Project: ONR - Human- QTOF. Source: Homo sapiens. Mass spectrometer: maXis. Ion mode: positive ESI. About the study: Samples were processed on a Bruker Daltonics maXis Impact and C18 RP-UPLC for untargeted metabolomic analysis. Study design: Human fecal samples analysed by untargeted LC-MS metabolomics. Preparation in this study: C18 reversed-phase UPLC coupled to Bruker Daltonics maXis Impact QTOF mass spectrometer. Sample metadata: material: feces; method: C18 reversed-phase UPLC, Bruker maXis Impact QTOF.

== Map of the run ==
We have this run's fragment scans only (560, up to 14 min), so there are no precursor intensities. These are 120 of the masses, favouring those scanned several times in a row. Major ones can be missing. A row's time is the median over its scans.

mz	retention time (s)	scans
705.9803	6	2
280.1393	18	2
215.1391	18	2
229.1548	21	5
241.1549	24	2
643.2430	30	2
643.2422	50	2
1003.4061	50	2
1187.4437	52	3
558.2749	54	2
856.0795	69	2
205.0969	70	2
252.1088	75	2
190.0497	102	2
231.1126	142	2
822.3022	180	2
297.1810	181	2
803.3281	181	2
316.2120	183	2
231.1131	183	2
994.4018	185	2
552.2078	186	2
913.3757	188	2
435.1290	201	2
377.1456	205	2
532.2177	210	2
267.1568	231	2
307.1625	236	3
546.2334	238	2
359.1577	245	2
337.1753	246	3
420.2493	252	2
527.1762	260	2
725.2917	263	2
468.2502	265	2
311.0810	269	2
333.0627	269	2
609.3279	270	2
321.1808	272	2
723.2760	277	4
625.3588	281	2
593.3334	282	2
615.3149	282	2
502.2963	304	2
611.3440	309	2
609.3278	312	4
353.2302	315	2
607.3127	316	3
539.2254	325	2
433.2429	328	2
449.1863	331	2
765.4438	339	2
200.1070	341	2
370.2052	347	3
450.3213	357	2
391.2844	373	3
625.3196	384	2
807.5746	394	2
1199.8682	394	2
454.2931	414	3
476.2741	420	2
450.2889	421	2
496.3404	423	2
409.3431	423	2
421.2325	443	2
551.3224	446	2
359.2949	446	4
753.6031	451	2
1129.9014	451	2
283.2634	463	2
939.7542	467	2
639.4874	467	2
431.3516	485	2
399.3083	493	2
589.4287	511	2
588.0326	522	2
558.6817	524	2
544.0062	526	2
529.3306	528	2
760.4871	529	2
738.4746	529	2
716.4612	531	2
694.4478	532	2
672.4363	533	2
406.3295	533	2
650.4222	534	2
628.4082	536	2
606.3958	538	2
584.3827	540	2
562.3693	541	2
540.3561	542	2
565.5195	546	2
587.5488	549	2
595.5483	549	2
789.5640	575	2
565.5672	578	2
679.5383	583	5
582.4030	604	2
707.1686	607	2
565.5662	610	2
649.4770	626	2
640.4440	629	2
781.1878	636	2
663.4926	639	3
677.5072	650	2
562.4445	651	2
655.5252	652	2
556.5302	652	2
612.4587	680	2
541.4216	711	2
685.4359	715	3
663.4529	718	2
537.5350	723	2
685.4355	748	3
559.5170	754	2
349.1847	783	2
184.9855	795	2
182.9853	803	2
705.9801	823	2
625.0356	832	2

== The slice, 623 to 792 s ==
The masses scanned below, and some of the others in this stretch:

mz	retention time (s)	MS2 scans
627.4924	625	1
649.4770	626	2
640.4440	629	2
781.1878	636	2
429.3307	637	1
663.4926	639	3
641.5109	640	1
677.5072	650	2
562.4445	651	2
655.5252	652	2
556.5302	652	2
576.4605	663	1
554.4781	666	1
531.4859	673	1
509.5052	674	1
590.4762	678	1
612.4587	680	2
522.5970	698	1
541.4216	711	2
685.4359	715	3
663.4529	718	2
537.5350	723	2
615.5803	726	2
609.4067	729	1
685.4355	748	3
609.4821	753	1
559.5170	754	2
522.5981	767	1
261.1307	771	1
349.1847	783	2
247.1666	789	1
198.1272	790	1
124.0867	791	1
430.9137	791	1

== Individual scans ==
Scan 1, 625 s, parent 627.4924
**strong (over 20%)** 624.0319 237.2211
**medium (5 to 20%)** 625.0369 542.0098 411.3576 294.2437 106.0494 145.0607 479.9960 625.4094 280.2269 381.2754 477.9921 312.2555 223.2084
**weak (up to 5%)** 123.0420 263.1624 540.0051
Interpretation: Ion formula probably C35H67N2O7+. Much of the strong signal is not assigned to this ion.

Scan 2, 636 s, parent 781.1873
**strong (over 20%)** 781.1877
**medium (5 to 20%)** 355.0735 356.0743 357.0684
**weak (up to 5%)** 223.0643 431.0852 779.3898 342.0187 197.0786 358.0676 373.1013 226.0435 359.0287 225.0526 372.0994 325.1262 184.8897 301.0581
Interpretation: Reads as siloxane background ion. This scan alone may not settle the call.

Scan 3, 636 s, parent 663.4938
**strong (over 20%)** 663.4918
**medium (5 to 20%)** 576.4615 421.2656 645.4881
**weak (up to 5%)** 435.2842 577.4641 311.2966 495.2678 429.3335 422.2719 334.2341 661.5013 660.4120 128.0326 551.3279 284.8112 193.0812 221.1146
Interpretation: Ion formula probably C36H68N2NaO7+. This scan alone may not settle the call.

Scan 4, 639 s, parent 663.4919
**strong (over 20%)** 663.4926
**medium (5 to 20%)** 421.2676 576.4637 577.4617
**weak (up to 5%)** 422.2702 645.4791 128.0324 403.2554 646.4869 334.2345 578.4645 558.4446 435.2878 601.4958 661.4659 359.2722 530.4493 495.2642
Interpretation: [M+Na]+ of C36H68N2O7; a weak lead is Topostin D (D640), CCCCCCCCCCCCCC(CC(=O)NCC(=O)NC(CO)C(=O)O)OC(=O)CCCCCCCCCCCC(C)C or something close to it. Class: Carboxylic acids and derivatives.
Peaks:
m/z 663.4926 C36H68N2NaO7+ (precursor)
m/z 646.4869 C36H67N2NaO6+•
m/z 645.4791 C36H66N2NaO6+ loss of H2O
m/z 576.4637 C35H62NO5+
m/z 421.2676 C21H38N2NaO5+
m/z 403.2554 C21H36N2NaO4+
m/z 359.2722 C27H35+
m/z 334.2345 C18H33NNaO3+
m/z 128.0324 C3H7NNaO3+

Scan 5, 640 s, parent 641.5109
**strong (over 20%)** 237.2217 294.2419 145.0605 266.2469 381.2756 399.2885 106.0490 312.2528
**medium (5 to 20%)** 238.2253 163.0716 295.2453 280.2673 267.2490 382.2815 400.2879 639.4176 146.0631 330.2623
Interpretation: Appears at about the same time as scan 4, and the two masses fit one molecule, C36H68N2O7, as [M+Na]+ there and [M+H]+ here. The ion is then C36H69N2O7+.
Ranked candidates for C36H68N2O7 [M+H]+:
0.21 Topostin D (D640), CCCCCCCCCCCCCC(CC(=O)NCC(=O)NC(CO)C(=O)O)OC(=O)CCCCCCCCCCCC(C)C
0.20 CC(C)CCCCCCCCCCCC(=O)OC(CCCCCCCCCCC(C)C)CC(=O)NCC(=O)NC(CO)C(=O)O
0.13 NAGlySer 15:0/16:0, CCCCCCCCCCCCCCC(=O)OC(CCCCCCCC)CCCCCCC(=O)NCC(=O)NC(CO)C(=O)O
0.46 not listed
Peaks:
m/z 381.2756 C21H37N2O4+
m/z 312.2528 C18H34NO3+
m/z 294.2419 C18H32NO2+
m/z 266.2469 C17H32NO+
m/z 237.2217 C16H29O+
m/z 163.0716 C5H11N2O4+
m/z 145.0605 C5H9N2O3+
m/z 106.0490 C3H8NO3+

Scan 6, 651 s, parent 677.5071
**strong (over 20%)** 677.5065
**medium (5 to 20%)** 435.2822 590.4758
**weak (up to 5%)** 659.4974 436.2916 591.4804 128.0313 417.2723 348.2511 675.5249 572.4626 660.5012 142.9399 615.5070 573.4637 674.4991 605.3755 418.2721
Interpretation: Likely formula C37H70N2O7 ([M+Na]+, ion C37H70N2NaO7+). Class: Carboxylic acids and derivatives.
Ranked candidates for C37H70N2O7 [M+Na]+:
0.48 CC(C)CCCCCCCCCCCC(=O)OC(CCCCCCCCCCCC(C)C)CC(=O)NCC(=O)NC(CO)C(=O)O
0.07 NAGlySer 15:0/17:0, CCCCCCCCCCCCCCC(=O)OC(CCCCCCCC)CCCCCCCC(=O)NCC(=O)NC(CO)C(=O)O
0.05 CCCC(C)CCCCCCCCCC(CC(=O)NCC(=O)NC(CO)C(=O)O)OC(=O)CCCCCCCCCCCC(C)C
0.40 not listed
Peaks:
m/z 677.5065 C37H70N2NaO7+ (precursor)
m/z 659.4974 C37H68N2NaO6+ loss of H2O
m/z 615.5070 C36H68N2NaO4+ loss of CH2O3
m/z 573.4637 C35H61N2O4+
m/z 572.4626 C34H63NNaO4+
m/z 435.2822 C22H40N2NaO5+
m/z 417.2723 C22H38N2NaO4+
m/z 348.2511 C19H35NNaO3+
m/z 128.0313 C3H7NNaO3+

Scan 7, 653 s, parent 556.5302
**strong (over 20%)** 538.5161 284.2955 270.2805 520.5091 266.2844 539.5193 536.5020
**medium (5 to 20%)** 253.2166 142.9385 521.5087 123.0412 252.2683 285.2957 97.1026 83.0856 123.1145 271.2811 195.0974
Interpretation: Ion formula C34H70NO4+; adduct and structure open. This scan alone may not settle the call.

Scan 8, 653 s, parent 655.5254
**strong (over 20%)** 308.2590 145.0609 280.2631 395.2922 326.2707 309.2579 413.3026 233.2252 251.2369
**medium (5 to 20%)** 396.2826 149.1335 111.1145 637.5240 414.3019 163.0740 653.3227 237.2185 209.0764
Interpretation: Appears at about the same time as scan 6, and together they fit one molecule, C37H70N2O7, as [M+Na]+ there and [M+H]+ here. The ion is then C37H71N2O7+.
Ranked candidates for C37H70N2O7 [M+H]+:
0.49 CC(C)CCCCCCCCCCCC(=O)OC(CCCCCCCCCCCC(C)C)CC(=O)NCC(=O)NC(CO)C(=O)O
0.05 NAGlySer 15:0/17:0, CCCCCCCCCCCCCCC(=O)OC(CCCCCCCC)CCCCCCCC(=O)NCC(=O)NC(CO)C(=O)O
0.46 not listed
Peaks:
m/z 326.2707 C22H34N2+•
m/z 309.2579 C23H33+
m/z 308.2590 C19H34NO2+
m/z 280.2631 C18H34NO+
m/z 251.2369 C17H31O+
m/z 233.2252 C17H29+
m/z 209.0764 C6H13N2O6+
m/z 145.0609 C5H9N2O3+

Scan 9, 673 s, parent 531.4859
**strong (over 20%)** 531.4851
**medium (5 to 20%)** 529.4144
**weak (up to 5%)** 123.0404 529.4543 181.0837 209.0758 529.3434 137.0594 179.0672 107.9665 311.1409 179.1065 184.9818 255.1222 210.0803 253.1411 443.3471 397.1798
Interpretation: Ion formula C32H64N2NaO2+; adduct and structure open. This ion alone may not settle the call.

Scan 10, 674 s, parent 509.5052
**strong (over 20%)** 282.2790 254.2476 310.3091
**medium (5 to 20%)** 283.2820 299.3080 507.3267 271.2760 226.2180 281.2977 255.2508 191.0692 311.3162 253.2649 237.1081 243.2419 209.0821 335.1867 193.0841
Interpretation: [M+H]+ of C32H64N2O2; a weak lead is N-[2-(tetradecanoylamino)ethyl]hexadecanamide, CCCCCCCCCCCCCCCC(=O)NCCNC(=O)CCCCCCCCCCCCC or something close to it. This scan alone may not settle the call.
Peaks:
m/z 310.3091 C20H40NO+
m/z 282.2790 C18H36NO+
m/z 254.2476 C16H32NO+
m/z 243.2419 C14H31N2O+

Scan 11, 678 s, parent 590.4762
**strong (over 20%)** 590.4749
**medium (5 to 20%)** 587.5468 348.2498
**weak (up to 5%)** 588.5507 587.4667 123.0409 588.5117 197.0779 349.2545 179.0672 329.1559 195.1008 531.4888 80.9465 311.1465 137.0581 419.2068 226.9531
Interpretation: Ion formula C34H65NNaO5+; adduct and structure open. This ion alone may not settle the call.

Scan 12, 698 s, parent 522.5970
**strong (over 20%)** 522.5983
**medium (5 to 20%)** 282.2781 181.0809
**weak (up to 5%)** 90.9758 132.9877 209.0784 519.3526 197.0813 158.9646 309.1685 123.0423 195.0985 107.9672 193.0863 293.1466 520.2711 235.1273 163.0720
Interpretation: Ion formula probably C36H76N+. This scan alone may not settle the call.

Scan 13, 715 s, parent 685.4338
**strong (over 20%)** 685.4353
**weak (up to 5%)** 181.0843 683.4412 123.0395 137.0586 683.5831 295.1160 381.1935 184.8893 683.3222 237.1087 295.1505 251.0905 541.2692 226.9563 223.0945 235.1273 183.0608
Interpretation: Ion formula probably C42H63NaO4P+. This ion alone may not settle the call.

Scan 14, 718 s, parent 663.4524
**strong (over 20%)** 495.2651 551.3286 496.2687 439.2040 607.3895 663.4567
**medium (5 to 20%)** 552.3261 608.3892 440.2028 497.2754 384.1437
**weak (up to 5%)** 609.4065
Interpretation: Tris(2,4-di-tert-butylphenyl)phosphate, C42H63O4P, [M+H]+, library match (level 2). SMILES C(C)(C)(C)c1cc(C(C)(C)C)ccc1OP(=O)(Oc1ccc(C(C)(C)C)cc1C(C)(C)C)Oc1ccc(C(C)(C)C)cc1C(C)(C)C. (Organic phosphoric acids and derivatives).
Peaks:
m/z 663.4567 C42H64O4P+ (precursor)
m/z 607.3895 C38H56O4P+ loss of C4H8
m/z 551.3286 C34H48O4P+
m/z 495.2651 C30H40O4P+
m/z 439.2040 C26H32O4P+

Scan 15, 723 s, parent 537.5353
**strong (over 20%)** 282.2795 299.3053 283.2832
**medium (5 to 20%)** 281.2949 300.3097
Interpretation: [M+H]+ of C34H68N2O2; a weak lead is N-[2-(hexadecanoylamino)ethyl]hexadecanamide, CCCCCCCCCCCCCCCC(=O)NCCNC(=O)CCCCCCCCCCCCCCC or something close to it. Class: Fatty Acyls.
Peaks:
m/z 299.3053 C18H39N2O+
m/z 282.2795 C18H36NO+
m/z 281.2949 C18H37N2+

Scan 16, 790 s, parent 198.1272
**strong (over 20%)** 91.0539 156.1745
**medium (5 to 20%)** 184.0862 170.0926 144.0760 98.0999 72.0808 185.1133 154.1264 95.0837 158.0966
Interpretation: Ion formula probably C14H16N+.
Peaks:
m/z 158.0966 C11H12N+ loss of C3H4
m/z 91.0539 C7H7+
m/z 72.0808 C4H10N+

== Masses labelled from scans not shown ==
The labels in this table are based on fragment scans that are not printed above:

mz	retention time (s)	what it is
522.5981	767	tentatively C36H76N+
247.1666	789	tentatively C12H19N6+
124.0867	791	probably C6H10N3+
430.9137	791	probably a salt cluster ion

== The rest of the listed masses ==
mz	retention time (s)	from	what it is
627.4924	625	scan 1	tentatively C35H67N2O7+ (the spectrum may be mixed)
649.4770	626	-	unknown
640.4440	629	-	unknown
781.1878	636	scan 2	probably a siloxane background ion
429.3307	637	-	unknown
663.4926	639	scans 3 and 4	tentatively Topostin D (D640) or an isomer, C36H68N2O7 [M+Na]+
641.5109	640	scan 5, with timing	probably [M+H]+ of the molecule that gives 663.4926 (tentatively Topostin D (D640) or an isomer)
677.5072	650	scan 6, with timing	probably [M+Na]+ of the molecule that gives 655.5252 (C37H70N2O7)
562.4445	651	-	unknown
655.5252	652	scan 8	probably C37H70N2O7 [M+H]+
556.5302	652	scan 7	probably C34H70NO4+
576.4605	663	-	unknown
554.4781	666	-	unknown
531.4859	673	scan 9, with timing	probably [M+Na]+ of the molecule that gives 509.5052 (C32H64N2O2), usually a lab contaminant
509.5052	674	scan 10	tentatively N-[2-(tetradecanoylamino)ethyl]hexadecanamide or an isomer, C32H64N2O2 [M+H]+, usually a lab contaminant
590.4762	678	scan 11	probably C34H65NNaO5+
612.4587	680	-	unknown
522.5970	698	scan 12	tentatively C36H76N+
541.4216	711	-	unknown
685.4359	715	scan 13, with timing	probably [M+Na]+ of the molecule that gives 663.4529 (putatively Tris(2,4-di-tert-butylphenyl)phosphate), usually a lab contaminant
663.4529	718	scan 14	putatively Tris(2,4-di-tert-butylphenyl)phosphate, C42H63O4P [M+H]+, usually a lab contaminant
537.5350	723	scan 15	tentatively N-[2-(hexadecanoylamino)ethyl]hexadecanamide or an isomer, C34H68N2O2 [M+H]+, usually a lab contaminant
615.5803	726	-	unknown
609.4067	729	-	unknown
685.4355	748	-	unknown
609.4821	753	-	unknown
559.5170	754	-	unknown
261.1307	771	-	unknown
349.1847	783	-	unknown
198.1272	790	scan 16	tentatively C14H16N+

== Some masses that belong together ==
- At 639 s, 2 masses probably come from one molecule, tentatively Topostin D (D640) or an isomer (C36H68N2O7): 663.4926 [M+Na]+ and 641.5109 [M+H]+.
- At 652 s, 2 masses probably come from one molecule, C37H70N2O7: 655.5252 [M+H]+ and 677.5072 [M+Na]+.
- At 674 s, 2 masses probably come from one molecule, tentatively N-[2-(tetradecanoylamino)ethyl]hexadecanamide or an isomer (C32H64N2O2), usually a lab contaminant: 509.5052 [M+H]+ and 531.4859 [M+Na]+.
- At 718 s, 2 masses probably come from one molecule, putatively Tris(2,4-di-tert-butylphenyl)phosphate (C42H63O4P), usually a lab contaminant: 663.4529 [M+H]+ and 685.4359 [M+Na]+.